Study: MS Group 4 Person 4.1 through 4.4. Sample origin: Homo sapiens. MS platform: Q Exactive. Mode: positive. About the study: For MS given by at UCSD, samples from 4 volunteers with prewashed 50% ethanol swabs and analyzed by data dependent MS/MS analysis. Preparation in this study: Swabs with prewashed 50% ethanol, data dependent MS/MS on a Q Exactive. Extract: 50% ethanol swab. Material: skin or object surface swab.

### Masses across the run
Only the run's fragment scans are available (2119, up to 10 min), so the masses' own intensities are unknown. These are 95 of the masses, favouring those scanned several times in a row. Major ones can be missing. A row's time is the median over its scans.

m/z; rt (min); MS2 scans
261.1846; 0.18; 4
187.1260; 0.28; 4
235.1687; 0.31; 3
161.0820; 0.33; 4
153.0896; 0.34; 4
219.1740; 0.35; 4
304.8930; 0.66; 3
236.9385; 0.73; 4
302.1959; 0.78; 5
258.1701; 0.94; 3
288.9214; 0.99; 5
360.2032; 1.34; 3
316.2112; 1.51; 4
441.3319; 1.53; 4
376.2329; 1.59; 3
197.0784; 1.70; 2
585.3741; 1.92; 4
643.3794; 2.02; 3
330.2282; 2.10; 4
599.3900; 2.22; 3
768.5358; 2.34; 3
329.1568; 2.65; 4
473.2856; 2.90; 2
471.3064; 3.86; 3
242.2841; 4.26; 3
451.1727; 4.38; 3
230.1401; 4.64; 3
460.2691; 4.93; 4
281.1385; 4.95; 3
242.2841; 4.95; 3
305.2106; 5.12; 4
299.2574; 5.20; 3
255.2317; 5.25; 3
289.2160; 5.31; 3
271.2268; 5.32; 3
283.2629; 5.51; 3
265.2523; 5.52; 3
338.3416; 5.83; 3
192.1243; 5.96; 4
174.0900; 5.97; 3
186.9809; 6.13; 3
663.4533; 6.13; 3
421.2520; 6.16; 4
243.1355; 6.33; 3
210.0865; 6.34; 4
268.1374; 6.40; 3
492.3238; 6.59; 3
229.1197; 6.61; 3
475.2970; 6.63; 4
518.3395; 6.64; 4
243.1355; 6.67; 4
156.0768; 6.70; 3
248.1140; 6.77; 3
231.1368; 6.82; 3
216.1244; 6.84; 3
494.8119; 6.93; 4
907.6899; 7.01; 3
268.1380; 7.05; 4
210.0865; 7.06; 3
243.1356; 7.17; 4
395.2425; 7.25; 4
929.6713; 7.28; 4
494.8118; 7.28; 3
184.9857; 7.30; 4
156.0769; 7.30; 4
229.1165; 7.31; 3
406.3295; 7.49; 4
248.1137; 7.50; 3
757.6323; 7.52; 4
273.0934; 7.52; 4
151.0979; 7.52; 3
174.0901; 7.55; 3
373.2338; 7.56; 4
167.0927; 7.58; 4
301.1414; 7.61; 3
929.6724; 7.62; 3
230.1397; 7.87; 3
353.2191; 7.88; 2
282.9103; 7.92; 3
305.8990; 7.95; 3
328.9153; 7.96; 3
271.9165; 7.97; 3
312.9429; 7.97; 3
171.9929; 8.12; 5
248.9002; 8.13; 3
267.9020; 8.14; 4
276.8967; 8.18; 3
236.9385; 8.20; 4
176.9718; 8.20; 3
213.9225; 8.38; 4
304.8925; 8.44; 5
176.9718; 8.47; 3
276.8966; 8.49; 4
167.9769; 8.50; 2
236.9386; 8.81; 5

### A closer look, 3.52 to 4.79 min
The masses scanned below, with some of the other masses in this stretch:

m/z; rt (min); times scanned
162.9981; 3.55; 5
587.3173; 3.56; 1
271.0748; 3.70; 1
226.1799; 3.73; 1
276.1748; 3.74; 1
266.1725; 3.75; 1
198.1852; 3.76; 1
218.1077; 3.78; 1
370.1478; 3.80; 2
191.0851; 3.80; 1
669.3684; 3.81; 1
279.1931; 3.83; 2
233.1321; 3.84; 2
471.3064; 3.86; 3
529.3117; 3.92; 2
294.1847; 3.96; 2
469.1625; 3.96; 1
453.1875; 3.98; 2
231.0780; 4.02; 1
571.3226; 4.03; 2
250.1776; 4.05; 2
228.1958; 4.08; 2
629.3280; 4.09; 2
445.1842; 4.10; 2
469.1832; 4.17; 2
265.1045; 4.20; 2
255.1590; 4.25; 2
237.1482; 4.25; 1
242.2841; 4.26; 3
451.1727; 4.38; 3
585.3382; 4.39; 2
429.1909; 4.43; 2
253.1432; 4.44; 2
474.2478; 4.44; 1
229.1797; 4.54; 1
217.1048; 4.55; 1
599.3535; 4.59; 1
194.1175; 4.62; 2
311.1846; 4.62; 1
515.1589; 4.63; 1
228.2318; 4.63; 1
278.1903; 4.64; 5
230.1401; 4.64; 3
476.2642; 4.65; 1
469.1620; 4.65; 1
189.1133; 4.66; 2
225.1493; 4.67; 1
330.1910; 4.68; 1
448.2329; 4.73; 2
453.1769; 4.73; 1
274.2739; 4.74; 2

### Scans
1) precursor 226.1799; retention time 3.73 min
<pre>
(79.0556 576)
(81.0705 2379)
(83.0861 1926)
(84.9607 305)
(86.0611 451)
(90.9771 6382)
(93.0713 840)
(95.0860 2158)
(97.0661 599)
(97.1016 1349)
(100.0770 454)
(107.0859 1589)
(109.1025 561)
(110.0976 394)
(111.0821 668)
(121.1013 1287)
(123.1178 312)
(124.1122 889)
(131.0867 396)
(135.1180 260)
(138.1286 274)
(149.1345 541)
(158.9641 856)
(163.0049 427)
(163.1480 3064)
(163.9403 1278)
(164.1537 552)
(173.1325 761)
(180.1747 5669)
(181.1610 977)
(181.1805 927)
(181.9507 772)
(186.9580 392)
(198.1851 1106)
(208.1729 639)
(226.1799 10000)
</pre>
The ion is C13H24NO2+. Confidence 1.00.
Peak formulas, by exact mass: 81.0705: C6H9+; 83.0861: C6H11+; 86.0611: C4H8NO+; 95.0860: C7H11+; 97.1016: C7H13+; 100.0770: C5H10NO+; 107.0859: C8H11+; 109.1025: C8H13+; 110.0976: C7H12N+; 121.1013: C9H13+; 123.1178: C9H15+; 124.1122: C8H14N+; 131.0867: C10H11+; 135.1180: C10H15+; 138.1286: C9H16N+; 163.1480: C12H19+; 173.1325: C13H17+; 180.1747: C12H22N+; 198.1851: C12H24NO+; 226.1799: C13H24NO2+ precursor
Possible structures (probability): 0.09 13-amino-13-oxotridecanoic acid, NC(=O)CCCCCCCCCCCC(=O)O as [M+H-H2O]+ (in silico); 0.03 azacyclotetradecane-2,14-dione, O=C1CCCCCCCCCCCC(=O)N1 as [M+H]+; 0.03 12-(methylamino)-12-oxododecanoic acid, CNC(=O)CCCCCCCCCCC(=O)O as [M+H-H2O]+; 0.85 other

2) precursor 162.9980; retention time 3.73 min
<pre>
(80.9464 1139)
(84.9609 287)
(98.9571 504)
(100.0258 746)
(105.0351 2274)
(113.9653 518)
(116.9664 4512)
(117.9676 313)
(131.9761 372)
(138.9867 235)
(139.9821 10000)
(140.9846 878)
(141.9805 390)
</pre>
Reads as inorganic or metal-containing ion. Confidence 0.80.

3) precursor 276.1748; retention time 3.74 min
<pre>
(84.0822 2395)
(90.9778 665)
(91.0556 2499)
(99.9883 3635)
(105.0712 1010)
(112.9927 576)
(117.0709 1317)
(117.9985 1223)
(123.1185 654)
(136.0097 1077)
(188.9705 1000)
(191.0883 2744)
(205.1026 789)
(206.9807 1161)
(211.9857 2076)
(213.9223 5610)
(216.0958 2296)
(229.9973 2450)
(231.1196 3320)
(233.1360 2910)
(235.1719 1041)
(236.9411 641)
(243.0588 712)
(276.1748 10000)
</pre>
Ion formula probably C20H22N+. Another ion of the same compound would help confirm this. Much of the strong signal is not assigned to this ion.

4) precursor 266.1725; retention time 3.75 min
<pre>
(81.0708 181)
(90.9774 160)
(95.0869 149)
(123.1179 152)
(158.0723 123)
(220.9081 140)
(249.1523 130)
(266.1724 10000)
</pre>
The ion is C13H25NNaO3+. Another ion of the same compound would help confirm this.

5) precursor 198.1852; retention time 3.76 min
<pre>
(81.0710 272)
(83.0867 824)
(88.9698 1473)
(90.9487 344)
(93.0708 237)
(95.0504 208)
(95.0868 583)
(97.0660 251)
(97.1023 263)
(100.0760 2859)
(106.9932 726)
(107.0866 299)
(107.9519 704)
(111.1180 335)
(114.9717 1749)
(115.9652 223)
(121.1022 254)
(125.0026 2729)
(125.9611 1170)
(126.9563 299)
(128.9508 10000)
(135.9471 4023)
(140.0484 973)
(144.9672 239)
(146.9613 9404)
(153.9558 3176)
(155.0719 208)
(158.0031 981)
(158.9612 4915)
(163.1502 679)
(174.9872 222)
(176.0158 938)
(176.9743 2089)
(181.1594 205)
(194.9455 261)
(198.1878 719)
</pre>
Ion formula probably C12H24NO+. A better scan would help confirm this. Much of the strong signal is not assigned to this ion.

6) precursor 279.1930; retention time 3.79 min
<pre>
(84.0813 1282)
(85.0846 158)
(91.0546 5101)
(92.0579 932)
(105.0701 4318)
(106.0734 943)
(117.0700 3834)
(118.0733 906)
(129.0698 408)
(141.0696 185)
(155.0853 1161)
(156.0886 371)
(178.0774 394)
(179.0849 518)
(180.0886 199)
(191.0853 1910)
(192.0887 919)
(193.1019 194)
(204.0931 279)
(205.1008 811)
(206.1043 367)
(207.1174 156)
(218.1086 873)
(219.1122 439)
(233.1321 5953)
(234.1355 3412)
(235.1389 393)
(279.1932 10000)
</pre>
Ion formula probably C20H24N+. The selected precursor is its M+1 isotope peak. Confidence 0.72.

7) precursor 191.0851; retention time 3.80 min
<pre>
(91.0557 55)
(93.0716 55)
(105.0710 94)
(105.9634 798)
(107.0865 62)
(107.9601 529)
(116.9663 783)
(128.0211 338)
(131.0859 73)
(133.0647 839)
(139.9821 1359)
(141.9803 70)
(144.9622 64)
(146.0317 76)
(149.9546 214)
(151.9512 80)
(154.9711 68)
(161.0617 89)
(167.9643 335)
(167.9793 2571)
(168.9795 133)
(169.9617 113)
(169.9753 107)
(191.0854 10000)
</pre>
Ion formula probably C15H11+. Possibly formed in the source.

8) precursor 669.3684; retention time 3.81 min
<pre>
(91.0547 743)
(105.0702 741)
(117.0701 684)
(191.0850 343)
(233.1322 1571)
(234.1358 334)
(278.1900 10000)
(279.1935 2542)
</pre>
The ion is C42H50N2NaO4+.

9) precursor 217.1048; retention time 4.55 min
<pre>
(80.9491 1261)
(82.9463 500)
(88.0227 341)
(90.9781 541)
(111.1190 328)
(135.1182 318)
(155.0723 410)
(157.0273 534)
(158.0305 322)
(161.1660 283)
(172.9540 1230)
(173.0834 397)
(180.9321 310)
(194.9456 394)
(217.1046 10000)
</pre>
Reads as inorganic or metal-containing ion. Confidence 0.80.

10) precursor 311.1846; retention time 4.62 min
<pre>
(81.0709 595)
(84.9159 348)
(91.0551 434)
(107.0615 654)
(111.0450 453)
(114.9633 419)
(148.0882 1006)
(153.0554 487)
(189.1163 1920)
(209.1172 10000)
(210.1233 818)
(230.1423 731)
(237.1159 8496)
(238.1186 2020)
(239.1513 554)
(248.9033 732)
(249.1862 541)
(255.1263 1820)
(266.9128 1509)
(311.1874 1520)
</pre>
Ion formula probably C17H27O5+.

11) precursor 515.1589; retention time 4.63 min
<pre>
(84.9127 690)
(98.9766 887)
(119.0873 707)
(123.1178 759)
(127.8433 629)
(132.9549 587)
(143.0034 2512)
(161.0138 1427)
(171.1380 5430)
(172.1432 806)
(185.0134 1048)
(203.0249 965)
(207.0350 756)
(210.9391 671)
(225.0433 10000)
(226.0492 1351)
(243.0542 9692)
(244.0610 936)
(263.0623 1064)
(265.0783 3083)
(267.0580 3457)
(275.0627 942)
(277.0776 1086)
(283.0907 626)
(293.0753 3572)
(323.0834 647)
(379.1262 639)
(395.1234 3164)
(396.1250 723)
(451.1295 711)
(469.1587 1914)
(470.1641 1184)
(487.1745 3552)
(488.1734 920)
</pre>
Reads as metal adduct ion. Confidence 0.52.

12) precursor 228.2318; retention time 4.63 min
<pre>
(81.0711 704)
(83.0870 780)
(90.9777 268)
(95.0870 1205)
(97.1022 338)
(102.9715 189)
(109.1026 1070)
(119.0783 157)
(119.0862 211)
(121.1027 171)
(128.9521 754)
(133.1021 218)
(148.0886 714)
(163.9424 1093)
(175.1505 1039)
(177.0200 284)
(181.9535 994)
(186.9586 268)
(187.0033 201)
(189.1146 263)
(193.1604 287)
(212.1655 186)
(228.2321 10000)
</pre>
The ion is C14H30NO+. A better scan would help confirm this.

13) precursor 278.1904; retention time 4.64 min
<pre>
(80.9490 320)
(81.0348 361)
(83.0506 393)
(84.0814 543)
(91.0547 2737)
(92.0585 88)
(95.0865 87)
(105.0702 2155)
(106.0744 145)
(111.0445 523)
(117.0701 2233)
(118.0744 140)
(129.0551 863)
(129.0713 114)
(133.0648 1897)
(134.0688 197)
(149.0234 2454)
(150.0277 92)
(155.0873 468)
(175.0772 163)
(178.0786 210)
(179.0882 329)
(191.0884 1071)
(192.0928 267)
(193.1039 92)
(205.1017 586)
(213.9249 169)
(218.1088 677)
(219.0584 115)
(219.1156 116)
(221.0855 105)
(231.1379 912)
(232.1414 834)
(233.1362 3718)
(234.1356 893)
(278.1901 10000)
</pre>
The ion is C20H24N+. A better scan would help confirm this.

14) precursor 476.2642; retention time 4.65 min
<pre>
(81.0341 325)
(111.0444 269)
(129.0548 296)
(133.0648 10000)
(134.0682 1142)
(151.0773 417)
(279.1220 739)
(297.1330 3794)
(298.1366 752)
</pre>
Ion formula probably C26H38NO7+. Confidence 0.52.
Peak formulas, by exact mass: 133.0648: C9H9O+; 297.1330: C15H21O6+

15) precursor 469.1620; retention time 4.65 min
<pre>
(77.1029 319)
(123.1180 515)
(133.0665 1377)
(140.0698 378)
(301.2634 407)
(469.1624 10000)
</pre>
Ion formula probably C24H30KO7+. Another ion of the same compound would help confirm this.

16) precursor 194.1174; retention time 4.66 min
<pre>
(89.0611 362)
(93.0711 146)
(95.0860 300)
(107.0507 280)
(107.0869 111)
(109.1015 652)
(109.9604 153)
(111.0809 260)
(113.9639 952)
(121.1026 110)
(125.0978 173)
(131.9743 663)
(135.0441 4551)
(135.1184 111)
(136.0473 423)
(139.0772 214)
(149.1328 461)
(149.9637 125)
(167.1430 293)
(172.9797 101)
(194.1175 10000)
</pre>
The ion is C11H16NO2+. A better scan would help confirm this. Confidence 0.96.
Peak formulas, by exact mass: 95.0860: C7H11+; 109.1015: C8H13+; 111.0809: C7H11O+; 135.0441: C8H7O2+; 194.1175: C11H16NO2+ precursor

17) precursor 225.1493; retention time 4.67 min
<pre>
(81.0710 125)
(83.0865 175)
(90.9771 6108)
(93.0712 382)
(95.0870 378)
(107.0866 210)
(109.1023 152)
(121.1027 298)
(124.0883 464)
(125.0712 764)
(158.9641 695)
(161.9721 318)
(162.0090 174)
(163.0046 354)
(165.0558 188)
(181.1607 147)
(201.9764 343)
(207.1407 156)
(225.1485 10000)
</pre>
Ion formula probably C13H21O3+. This spectrum alone may not be enough to confirm it.

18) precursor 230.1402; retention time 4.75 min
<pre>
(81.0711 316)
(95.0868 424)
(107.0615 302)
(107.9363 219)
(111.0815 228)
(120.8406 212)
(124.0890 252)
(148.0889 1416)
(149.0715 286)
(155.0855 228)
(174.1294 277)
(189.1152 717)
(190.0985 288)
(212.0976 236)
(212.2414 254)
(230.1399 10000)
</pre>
The ion is C12H16N5+. A better scan would help confirm this.

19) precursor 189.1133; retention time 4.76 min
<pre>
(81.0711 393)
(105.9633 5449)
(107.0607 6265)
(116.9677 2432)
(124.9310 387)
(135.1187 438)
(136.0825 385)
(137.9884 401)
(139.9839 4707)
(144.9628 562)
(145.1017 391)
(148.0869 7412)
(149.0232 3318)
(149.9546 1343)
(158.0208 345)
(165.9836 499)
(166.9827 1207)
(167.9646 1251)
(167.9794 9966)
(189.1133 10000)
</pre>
Ion formula probably C10H13N4+. Possibly formed in the source. Much of the strong signal is not assigned to this ion.

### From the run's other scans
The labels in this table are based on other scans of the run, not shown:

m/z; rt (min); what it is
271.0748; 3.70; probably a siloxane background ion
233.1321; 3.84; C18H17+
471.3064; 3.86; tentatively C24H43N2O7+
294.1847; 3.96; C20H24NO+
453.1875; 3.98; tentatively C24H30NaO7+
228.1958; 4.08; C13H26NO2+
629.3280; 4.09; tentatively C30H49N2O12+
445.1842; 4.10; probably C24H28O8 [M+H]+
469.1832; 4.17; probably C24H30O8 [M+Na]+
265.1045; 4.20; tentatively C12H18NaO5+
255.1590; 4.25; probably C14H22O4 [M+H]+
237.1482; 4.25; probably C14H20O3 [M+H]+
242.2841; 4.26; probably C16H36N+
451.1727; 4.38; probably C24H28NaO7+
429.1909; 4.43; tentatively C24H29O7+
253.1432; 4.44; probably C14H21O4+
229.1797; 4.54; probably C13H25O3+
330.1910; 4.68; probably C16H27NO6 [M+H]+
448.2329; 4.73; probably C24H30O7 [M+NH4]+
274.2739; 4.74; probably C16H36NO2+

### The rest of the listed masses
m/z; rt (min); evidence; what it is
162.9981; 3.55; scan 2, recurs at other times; probably an inorganic or metal-containing ion (perhaps background, or a peak's tail)
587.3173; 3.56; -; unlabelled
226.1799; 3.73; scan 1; C13H24NO2+
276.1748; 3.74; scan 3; tentatively C20H22N+ (the spectrum may be mixed)
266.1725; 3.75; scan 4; probably C13H25NNaO3+
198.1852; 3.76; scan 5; tentatively C12H24NO+ (the spectrum may be mixed)
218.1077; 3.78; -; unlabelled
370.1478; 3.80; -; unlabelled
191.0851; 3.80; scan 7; tentatively C15H11+
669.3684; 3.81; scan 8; probably C42H50N2NaO4+
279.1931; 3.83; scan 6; perhaps an isotope peak of C20H24N+
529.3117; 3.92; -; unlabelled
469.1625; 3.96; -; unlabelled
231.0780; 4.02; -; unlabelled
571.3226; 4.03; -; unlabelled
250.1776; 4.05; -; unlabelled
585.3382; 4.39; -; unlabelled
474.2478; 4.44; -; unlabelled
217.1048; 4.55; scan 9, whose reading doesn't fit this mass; unlabelled
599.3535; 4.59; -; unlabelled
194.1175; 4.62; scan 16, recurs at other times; probably C11H16NO2+ (perhaps background, or a peak's tail)
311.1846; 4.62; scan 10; tentatively C17H27O5+
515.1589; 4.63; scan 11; probably a metal adduct ion
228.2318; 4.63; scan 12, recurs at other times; probably C14H30NO+ (perhaps background, or a peak's tail)
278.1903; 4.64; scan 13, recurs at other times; probably C20H24N+ (perhaps background, or a peak's tail)
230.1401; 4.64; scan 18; probably C12H16N5+
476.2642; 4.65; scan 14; tentatively C26H38NO7+
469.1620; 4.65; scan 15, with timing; probably [M+K]+ of the molecule that gives 448.2329 (C24H30O7)
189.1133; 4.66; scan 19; tentatively C10H13N4+ (the spectrum may be mixed)
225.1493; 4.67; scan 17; tentatively C13H21O3+
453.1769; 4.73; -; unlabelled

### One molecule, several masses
- At 4.73 min, 2 masses probably come from one molecule, C24H30O7: 448.2329 [M+NH4]+ and 469.1620 [M+K]+.